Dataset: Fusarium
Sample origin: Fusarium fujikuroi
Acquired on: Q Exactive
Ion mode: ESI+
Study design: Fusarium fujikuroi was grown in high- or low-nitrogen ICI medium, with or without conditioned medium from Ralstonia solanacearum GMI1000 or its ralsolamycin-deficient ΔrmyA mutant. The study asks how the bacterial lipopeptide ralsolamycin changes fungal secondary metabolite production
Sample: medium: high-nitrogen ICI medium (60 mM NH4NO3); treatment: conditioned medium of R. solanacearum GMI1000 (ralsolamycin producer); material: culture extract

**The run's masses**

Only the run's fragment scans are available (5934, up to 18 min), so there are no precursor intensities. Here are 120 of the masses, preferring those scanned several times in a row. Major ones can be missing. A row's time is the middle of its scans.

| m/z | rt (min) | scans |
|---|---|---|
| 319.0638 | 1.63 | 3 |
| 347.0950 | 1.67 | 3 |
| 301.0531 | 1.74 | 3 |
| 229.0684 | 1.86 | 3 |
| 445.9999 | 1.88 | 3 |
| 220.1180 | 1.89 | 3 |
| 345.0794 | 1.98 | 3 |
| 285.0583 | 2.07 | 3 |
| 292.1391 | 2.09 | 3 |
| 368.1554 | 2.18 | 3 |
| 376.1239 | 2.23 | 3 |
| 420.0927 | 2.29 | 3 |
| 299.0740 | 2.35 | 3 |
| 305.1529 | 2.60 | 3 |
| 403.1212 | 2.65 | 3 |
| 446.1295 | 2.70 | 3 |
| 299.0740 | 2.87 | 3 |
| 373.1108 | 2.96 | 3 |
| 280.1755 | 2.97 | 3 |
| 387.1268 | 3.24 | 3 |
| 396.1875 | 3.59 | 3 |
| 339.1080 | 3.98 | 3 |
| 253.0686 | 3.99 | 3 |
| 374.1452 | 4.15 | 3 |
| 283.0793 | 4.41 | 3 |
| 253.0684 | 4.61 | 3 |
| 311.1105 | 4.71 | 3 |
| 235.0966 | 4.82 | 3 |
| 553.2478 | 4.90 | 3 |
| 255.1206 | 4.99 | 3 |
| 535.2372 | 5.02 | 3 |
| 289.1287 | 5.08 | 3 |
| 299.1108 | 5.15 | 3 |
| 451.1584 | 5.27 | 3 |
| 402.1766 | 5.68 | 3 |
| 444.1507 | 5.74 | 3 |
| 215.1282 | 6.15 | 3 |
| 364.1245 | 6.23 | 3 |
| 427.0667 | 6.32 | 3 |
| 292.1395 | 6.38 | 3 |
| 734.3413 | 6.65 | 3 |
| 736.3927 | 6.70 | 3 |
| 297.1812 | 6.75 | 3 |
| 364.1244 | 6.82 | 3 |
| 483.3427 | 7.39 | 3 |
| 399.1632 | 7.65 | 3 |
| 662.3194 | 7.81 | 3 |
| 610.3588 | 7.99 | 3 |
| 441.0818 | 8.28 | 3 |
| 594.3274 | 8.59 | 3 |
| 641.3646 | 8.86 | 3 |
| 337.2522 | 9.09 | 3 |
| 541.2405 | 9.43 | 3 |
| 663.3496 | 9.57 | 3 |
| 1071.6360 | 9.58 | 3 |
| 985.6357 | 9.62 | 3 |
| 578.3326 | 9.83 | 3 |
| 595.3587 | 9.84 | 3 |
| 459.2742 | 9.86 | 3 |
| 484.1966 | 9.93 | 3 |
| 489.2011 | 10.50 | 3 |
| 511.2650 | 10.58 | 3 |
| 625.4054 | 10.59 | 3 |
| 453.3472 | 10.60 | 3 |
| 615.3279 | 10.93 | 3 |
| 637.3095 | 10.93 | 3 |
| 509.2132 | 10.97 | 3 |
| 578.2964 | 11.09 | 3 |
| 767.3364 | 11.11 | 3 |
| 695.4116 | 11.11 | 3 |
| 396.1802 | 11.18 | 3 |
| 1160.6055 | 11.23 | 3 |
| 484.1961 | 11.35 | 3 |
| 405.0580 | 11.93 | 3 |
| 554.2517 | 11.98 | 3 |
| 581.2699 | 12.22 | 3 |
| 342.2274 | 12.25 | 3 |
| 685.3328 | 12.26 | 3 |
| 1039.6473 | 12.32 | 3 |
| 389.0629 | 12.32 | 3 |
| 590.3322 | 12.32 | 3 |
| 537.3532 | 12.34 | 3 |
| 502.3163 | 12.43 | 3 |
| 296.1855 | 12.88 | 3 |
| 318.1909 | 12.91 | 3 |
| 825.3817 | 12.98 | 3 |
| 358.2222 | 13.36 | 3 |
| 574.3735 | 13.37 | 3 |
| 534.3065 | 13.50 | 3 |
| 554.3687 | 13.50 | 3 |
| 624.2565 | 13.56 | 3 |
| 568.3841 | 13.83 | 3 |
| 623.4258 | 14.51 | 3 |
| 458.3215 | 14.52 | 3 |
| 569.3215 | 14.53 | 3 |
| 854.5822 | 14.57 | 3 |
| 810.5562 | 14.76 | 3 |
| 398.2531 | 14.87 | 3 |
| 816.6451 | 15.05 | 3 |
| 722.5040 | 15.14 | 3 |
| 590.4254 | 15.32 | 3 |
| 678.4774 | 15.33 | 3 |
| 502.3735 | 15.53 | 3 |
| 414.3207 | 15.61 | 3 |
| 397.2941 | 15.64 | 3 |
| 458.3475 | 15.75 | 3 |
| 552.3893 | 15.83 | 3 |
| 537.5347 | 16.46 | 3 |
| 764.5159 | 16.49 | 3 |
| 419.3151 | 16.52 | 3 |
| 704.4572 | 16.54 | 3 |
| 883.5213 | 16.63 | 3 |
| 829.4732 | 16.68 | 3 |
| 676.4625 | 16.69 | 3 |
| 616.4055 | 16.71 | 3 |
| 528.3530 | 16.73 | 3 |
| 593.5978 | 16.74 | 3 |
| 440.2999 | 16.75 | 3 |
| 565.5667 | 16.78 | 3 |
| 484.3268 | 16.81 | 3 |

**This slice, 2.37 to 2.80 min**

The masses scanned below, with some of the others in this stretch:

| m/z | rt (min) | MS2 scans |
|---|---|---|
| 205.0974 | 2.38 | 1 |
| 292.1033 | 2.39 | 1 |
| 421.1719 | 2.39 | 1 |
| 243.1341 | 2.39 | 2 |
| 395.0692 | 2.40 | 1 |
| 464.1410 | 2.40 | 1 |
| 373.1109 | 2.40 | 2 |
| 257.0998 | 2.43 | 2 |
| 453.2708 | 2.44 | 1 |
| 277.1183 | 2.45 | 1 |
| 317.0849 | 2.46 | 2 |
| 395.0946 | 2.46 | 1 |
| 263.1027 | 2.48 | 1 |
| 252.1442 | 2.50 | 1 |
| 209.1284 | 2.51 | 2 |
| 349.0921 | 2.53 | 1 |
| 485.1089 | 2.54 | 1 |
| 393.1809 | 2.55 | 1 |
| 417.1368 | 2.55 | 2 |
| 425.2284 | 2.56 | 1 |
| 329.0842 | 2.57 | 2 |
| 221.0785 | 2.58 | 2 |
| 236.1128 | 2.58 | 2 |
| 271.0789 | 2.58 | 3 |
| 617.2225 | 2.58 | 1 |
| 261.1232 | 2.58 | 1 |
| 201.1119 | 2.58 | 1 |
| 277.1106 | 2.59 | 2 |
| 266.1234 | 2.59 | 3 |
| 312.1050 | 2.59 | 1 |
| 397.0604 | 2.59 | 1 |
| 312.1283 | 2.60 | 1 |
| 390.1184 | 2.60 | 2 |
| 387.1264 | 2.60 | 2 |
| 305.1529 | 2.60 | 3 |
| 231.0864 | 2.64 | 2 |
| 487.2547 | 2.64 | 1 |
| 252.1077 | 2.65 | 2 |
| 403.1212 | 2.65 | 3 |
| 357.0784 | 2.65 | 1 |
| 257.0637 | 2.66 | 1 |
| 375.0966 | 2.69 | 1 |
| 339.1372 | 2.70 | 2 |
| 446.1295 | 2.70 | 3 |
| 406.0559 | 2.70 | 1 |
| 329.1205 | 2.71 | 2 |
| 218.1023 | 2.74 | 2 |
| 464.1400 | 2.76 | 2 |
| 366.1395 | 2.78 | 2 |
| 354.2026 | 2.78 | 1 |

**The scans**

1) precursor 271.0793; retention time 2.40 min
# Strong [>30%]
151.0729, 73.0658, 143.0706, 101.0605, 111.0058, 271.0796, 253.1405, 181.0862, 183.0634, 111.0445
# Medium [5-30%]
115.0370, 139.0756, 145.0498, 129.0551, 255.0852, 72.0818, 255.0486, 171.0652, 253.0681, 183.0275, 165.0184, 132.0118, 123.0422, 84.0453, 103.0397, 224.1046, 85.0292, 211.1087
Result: By mass alone: 129.0551 C6H9O3+, 111.0445 C6H7O2+, 103.0397 C4H7O3+, 101.0605 C5H9O2+, 85.0292 C4H5O2+, 84.0453 C4H6NO+.

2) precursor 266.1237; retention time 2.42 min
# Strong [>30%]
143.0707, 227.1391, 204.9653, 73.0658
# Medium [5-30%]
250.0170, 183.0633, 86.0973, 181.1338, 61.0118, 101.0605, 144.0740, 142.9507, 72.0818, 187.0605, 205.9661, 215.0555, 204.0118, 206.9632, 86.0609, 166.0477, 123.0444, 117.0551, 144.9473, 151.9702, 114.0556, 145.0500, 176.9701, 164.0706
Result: Best ion formula, uncertain: C10H20NO7+. This ion alone may not settle the call. Much of the strong signal is not assigned to this ion.

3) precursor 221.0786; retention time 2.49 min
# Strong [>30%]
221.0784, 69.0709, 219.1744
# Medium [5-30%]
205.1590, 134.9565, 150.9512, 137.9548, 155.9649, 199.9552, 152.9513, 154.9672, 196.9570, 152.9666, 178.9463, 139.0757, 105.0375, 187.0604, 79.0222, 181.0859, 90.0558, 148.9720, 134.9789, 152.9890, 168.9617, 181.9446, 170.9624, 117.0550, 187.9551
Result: By mass alone: 117.0550 C5H9O3+, 90.0558 C3H8NO2+.

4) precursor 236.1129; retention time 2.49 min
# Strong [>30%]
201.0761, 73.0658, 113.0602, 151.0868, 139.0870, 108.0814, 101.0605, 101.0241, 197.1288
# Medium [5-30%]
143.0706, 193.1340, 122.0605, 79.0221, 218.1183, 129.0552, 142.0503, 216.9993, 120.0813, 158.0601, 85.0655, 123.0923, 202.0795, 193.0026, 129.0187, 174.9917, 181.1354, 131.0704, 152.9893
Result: Ion formula C9H18NO6+; adduct and structure open. Estimated probability 0.99.
Peak formulas, by exact mass: m/z 201.0761 C9H13O5+ | m/z 131.0704 C6H11O3+ | m/z 129.0552 C6H9O3+ | m/z 129.0187 C5H5O4+ | m/z 113.0602 C6H9O2+ | m/z 101.0605 C5H9O2+ | m/z 101.0241 C4H5O3+ | m/z 85.0655 C5H9O+ | m/z 73.0658 C4H9O+

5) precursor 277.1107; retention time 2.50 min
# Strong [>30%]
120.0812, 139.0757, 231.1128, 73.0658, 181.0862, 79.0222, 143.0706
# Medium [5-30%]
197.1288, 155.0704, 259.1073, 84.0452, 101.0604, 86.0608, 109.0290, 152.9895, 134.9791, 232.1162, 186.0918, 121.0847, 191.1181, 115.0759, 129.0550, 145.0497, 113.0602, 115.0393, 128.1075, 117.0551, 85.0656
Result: By mass alone: 129.0550 C6H9O3+, 120.0812 C8H10N+, 117.0551 C5H9O3+, 115.0759 C6H11O2+, 115.0393 C5H7O3+, 113.0602 C6H9O2+, 101.0604 C5H9O2+, 86.0608 C4H8NO+, 85.0656 C5H9O+, 84.0452 C4H6NO+. Commonly read as 120.0812 (phenylalanine immonium), 84.0452 (glutamate or glutamine fragment), though other structures fit.

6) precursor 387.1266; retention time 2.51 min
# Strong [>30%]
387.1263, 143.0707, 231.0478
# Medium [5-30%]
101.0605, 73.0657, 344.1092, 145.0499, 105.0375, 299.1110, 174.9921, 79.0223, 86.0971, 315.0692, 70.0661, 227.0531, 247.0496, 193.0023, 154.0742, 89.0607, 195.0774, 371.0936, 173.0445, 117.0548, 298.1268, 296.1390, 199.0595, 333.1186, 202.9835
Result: By mass alone: 117.0548 C5H9O3+, 101.0605 C5H9O2+, 89.0607 C4H9O2+, 86.0971 C5H12N+, 73.0657 C4H9O+. Commonly read as 89.0607 (polyethylene glycol unit), 86.0971 (leucine or isoleucine immonium), though other structures fit.

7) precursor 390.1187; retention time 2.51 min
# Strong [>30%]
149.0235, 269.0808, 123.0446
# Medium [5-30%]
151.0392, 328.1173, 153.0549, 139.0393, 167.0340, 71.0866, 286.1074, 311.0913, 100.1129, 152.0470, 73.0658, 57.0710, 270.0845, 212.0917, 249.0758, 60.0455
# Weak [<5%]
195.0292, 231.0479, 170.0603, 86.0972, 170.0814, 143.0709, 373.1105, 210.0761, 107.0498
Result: Best ion formula, uncertain: C19H20NO8+. This ion alone may not settle the call. Estimated probability 0.79.
Peak formulas, by exact mass: m/z 311.0913 C18H15O5+ | m/z 286.1074 C16H16NO4+ | m/z 269.0808 C16H13O4+ | m/z 249.0758 C13H13O5+ | m/z 212.0917 C10H14NO4+ | m/z 195.0292 C9H7O5+ | m/z 170.0814 C8H12NO3+ | m/z 170.0603 C11H8NO+ | m/z 167.0340 C8H7O4+ | m/z 153.0549 C8H9O3+ | m/z 151.0392 C8H7O3+ | m/z 149.0235 C8H5O3+ | m/z 139.0393 C7H7O3+ | m/z 123.0446 C7H7O2+ | m/z 86.0972 C5H12N+ | m/z 73.0658 C4H9O+ | m/z 71.0866 C5H11+ | m/z 60.0455 C2H6NO+ | m/z 57.0710 C4H9+

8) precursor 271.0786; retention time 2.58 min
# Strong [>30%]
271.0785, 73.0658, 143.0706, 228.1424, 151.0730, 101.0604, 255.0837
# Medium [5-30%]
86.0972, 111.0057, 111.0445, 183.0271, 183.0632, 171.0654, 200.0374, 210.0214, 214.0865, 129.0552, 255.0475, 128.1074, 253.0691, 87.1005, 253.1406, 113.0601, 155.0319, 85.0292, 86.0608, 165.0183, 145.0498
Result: Losses from the precursor: H2O to 253.0691. By mass alone: 129.0552 C6H9O3+, 113.0601 C6H9O2+, 111.0445 C6H7O2+, 101.0604 C5H9O2+, 85.0292 C4H5O2+.

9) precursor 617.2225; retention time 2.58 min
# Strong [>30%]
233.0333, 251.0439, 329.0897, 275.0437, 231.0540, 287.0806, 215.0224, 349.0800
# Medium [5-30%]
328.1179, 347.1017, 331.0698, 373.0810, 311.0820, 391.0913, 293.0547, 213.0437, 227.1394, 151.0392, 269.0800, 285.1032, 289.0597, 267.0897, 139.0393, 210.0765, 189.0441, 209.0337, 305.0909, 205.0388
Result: By mass alone: 139.0393 C7H7O3+.

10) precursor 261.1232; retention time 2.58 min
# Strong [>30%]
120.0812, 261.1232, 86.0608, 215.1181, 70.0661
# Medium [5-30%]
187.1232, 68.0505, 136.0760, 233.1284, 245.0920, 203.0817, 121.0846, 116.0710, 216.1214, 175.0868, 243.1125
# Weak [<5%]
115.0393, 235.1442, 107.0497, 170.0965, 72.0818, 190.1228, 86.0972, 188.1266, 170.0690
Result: Ion formula C14H17N2O3+; adduct and structure open. Estimated probability 1.00. Likely class: Carboxylic acids and derivatives.
Peak formulas, by exact mass: m/z 261.1232 C14H17N2O3+ (precursor) | m/z 245.0920 C13H13N2O3+ | m/z 233.1284 C13H17N2O2+ | m/z 215.1181 C13H15N2O+ | m/z 203.0817 C11H11N2O2+ | m/z 187.1232 C12H15N2+ | m/z 175.0868 C10H11N2O+ | m/z 136.0760 C8H10NO+ | m/z 120.0812 C8H10N+ | m/z 116.0710 C5H10NO2+ | m/z 115.0393 C5H7O3+ | m/z 86.0608 C4H8NO+ | m/z 70.0661 C4H8N+ | m/z 68.0505 C4H6N+

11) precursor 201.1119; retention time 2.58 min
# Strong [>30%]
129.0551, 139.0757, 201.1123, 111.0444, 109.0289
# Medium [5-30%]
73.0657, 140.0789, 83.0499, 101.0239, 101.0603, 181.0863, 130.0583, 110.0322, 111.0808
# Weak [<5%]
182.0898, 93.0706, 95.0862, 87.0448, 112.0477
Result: Ion formula C10H17O4+; adduct and structure open. Estimated probability 0.97.
Structure candidates for C10H16O4 [M+H]+, most likely first: 1,6-dioxacyclododecane-7,12-dione, O=C1CCCCC(=O)OCCCCO1, p=0.10 | not listed, p=0.90
Peak formulas, by exact mass: m/z 201.1123 C10H17O4+ (precursor) | m/z 139.0757 C8H11O2+ | m/z 129.0551 C6H9O3+ | m/z 111.0808 C7H11O+ | m/z 111.0444 C6H7O2+ | m/z 109.0289 C6H5O2+ | m/z 101.0603 C5H9O2+ | m/z 101.0239 C4H5O3+ | m/z 83.0499 C5H7O+ | m/z 73.0657 C4H9O+

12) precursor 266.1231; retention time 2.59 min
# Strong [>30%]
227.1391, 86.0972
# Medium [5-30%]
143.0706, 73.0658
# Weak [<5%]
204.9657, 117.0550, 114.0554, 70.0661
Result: Best ion formula, uncertain: C10H20NO7+. This ion alone may not settle the call. Much of the strong signal is not assigned to this ion.

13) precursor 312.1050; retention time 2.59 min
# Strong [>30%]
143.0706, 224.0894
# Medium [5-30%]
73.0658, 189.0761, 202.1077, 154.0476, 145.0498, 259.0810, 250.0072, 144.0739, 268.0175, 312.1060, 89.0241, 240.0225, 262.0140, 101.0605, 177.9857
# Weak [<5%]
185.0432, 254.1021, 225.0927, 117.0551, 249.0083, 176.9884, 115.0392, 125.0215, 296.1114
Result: By mass alone: 101.0605 C5H9O2+, 89.0241 C3H5O3+. Tentative formulas, best first: C12H19NNaO7+ 0.26.

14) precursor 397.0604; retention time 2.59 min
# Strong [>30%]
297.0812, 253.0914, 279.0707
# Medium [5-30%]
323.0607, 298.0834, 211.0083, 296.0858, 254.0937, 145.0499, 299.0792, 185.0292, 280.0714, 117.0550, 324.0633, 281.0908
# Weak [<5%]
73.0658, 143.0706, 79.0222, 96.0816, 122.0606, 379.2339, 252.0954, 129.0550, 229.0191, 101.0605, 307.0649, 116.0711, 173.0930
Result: Losses from the precursor: C2H2O3 to 323.0607. By mass alone: 117.0550 C5H9O3+.

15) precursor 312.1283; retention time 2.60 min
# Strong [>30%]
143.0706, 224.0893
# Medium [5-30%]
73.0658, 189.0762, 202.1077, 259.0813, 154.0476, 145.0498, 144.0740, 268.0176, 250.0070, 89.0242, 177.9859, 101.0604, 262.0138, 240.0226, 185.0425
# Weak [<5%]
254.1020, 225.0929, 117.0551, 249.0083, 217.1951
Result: Best ion formula, uncertain: C11H22NO9+. This ion alone may not settle the call. Estimated probability 0.73.
Peak formulas, by exact mass: m/z 259.0813 C11H15O7+ | m/z 202.1077 C9H16NO4+ | m/z 189.0762 C8H13O5+ | m/z 145.0498 C6H9O4+ | m/z 101.0604 C5H9O2+ | m/z 89.0242 C3H5O3+ | m/z 73.0658 C4H9O+

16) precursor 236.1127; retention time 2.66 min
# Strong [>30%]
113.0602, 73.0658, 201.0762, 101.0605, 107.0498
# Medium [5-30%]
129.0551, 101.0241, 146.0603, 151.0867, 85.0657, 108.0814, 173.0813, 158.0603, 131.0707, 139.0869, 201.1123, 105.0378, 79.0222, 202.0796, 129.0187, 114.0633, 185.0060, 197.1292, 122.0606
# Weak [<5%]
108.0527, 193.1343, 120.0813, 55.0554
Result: Ion C9H18NO6+, likely [M+NH4]+ of C9H14O6; structure open. Estimated probability 0.97.
Peak formulas, by exact mass: m/z 201.0762 C9H13O5+ | m/z 173.0813 C8H13O4+ | m/z 131.0707 C6H11O3+ | m/z 129.0551 C6H9O3+ | m/z 129.0187 C5H5O4+ | m/z 113.0602 C6H9O2+ | m/z 107.0498 C7H7O+ | m/z 101.0605 C5H9O2+ | m/z 101.0241 C4H5O3+ | m/z 85.0657 C5H9O+ | m/z 73.0658 C4H9O+ | m/z 55.0554 C4H7+

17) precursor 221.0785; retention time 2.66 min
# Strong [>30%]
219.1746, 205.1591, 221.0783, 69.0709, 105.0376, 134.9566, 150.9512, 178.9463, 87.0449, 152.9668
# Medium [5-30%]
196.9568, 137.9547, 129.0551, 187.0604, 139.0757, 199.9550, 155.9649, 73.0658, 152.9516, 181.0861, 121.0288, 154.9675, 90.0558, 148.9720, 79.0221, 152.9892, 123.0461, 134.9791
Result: By mass alone: 129.0551 C6H9O3+, 90.0558 C3H8NO2+, 87.0449 C4H7O2+.

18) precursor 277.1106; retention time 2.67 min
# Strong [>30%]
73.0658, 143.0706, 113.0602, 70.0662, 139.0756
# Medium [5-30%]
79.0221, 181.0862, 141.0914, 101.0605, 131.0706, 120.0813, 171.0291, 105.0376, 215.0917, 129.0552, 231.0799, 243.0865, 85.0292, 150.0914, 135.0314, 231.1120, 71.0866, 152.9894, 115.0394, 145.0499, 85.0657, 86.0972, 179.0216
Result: By mass alone: 141.0914 C8H13O2+, 131.0706 C6H11O3+, 129.0552 C6H9O3+, 120.0813 C8H10N+, 115.0394 C5H7O3+, 113.0602 C6H9O2+, 101.0605 C5H9O2+, 86.0972 C5H12N+, 85.0657 C5H9O+, 85.0292 C4H5O2+. Commonly read as 120.0813 (phenylalanine immonium), though other structures fit.

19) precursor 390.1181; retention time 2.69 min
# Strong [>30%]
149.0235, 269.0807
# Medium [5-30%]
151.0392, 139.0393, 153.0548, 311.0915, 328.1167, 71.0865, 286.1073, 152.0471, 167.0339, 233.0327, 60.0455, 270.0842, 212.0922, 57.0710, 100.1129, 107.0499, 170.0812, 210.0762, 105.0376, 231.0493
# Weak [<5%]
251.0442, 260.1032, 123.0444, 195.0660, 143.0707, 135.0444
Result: Precursor ion composition C19H20NO8+; no structure assigned.
Peak formulas, by exact mass: m/z 311.0915 C18H15O5+ | m/z 286.1073 C16H16NO4+ | m/z 269.0807 C16H13O4+ | m/z 212.0922 C10H14NO4+ | m/z 210.0762 C10H12NO4+ | m/z 195.0660 C10H11O4+ | m/z 170.0812 C8H12NO3+ | m/z 167.0339 C8H7O4+ | m/z 153.0548 C8H9O3+ | m/z 152.0471 C8H8O3+• | m/z 151.0392 C8H7O3+ | m/z 149.0235 C8H5O3+ | m/z 139.0393 C7H7O3+ | m/z 123.0444 C7H7O2+ | m/z 107.0499 C7H7O+ | m/z 71.0865 C5H11+ | m/z 60.0455 C2H6NO+ | m/z 57.0710 C4H9+

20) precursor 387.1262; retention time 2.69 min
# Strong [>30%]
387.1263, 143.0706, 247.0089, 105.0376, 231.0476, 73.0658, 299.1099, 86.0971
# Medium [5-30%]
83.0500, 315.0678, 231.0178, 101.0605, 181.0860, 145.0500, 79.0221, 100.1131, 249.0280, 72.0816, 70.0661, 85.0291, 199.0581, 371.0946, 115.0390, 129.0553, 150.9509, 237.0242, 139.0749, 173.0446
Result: By mass alone: 129.0553 C6H9O3+, 115.0390 C5H7O3+, 101.0605 C5H9O2+, 100.1131 C6H14N+, 86.0971 C5H12N+, 85.0291 C4H5O2+, 83.0500 C5H7O+, 72.0816 C4H10N+, 70.0661 C4H8N+. Commonly read as 86.0971 (leucine or isoleucine immonium), 70.0661 (proline immonium), though other structures fit.

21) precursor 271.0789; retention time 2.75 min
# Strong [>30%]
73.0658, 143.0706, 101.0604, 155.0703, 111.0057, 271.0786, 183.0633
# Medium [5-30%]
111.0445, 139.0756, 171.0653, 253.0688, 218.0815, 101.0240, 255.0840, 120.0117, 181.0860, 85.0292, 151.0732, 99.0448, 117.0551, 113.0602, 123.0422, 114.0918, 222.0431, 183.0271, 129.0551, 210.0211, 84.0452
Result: Ion formula C10H16NaO7+; adduct and structure open. This ion alone may not settle the call. Estimated probability 0.94.
Peak formulas, by exact mass: m/z 271.0786 C10H16NaO7+ (precursor) | m/z 253.0688 C10H14NaO6+ | m/z 183.0633 C7H12NaO4+ | m/z 183.0271 C6H8NaO5+ | m/z 171.0653 C8H11O4+ | m/z 155.0703 C8H11O3+ | m/z 151.0732 C7H12NaO2+ | m/z 139.0756 C8H11O2+ | m/z 129.0551 C6H9O3+ | m/z 123.0422 C5H8NaO2+ | m/z 117.0551 C5H9O3+ | m/z 113.0602 C6H9O2+ | m/z 111.0445 C6H7O2+ | m/z 111.0057 C3H4NaO3+ | m/z 101.0604 C5H9O2+ | m/z 101.0240 C4H5O3+ | m/z 99.0448 C5H7O2+ | m/z 85.0292 C4H5O2+ | m/z 73.0658 C4H9O+

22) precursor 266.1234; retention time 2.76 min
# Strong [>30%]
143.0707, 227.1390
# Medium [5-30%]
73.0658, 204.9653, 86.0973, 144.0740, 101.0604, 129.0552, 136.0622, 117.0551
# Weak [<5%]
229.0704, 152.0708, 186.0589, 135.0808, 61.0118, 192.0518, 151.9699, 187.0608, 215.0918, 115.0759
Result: Best ion formula, uncertain: C10H20NO7+. This ion alone may not settle the call. Estimated probability 0.88.
Peak formulas, by exact mass: m/z 152.0708 C8H10NO2+ | m/z 135.0808 C9H11O+ | m/z 129.0552 C6H9O3+ | m/z 117.0551 C5H9O3+ | m/z 101.0604 C5H9O2+ | m/z 86.0973 C5H12N+ | m/z 73.0658 C4H9O+

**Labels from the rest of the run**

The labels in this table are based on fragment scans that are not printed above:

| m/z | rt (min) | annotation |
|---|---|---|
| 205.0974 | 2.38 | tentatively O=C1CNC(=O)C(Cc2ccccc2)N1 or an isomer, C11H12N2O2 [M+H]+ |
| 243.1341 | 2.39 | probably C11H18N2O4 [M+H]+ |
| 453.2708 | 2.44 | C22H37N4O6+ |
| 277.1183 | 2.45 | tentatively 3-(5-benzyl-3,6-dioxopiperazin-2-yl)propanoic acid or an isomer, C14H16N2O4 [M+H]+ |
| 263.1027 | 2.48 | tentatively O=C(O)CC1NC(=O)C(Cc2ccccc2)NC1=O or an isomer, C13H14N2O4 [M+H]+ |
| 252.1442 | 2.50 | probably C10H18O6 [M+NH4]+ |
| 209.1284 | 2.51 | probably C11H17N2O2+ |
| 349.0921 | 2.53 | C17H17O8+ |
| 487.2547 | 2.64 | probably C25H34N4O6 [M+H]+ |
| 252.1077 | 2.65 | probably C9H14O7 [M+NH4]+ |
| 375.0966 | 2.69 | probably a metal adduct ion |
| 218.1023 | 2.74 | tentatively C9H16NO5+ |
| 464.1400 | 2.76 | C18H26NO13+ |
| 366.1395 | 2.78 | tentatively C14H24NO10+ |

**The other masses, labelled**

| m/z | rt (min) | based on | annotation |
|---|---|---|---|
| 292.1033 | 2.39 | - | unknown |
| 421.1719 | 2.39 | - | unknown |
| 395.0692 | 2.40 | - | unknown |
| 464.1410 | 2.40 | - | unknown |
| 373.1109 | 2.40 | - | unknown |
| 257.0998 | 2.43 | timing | probably [M+Na]+ of the molecule that gives 252.1442 (C10H18O6) |
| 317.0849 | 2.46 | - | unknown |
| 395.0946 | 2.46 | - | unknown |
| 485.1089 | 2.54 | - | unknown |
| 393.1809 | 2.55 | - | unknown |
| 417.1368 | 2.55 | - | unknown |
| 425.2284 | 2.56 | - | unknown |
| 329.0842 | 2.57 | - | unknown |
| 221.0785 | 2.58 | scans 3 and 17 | unknown |
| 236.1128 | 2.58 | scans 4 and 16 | probably C9H14O6 [M+NH4]+ |
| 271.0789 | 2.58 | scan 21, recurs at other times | probably C10H16NaO7+ (perhaps background, or a peak's tail) |
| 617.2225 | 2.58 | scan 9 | unknown |
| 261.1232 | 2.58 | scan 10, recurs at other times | C14H17N2O3+ (perhaps background, or a peak's tail) |
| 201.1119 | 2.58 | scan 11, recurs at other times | C10H17O4+ (perhaps background, or a peak's tail) |
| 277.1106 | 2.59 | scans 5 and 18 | unknown |
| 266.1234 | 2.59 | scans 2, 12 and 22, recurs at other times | tentatively C10H20NO7+ (the spectrum may be mixed) (perhaps background, or a peak's tail) |
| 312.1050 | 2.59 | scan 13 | unknown |
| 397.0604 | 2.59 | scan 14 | unknown |
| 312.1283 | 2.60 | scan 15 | tentatively C11H22NO9+ |
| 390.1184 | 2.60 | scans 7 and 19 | tentatively C19H20NO8+ |
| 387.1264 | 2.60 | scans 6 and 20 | unknown |
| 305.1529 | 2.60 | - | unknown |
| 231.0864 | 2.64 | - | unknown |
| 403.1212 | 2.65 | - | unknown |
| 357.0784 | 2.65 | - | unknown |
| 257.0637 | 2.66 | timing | probably [M+Na]+ of the molecule that gives 252.1077 (C9H14O7) |
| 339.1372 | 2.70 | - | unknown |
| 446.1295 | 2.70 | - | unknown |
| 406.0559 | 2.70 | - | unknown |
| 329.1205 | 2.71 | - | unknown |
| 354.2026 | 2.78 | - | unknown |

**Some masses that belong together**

- At 2.50 min, 2 masses probably come from one molecule, C10H18O6: 252.1442 [M+NH4]+ and 257.0998 [M+Na]+.
- At 2.65 min, 2 masses probably come from one molecule, C9H14O7: 252.1077 [M+NH4]+ and 257.0637 [M+Na]+.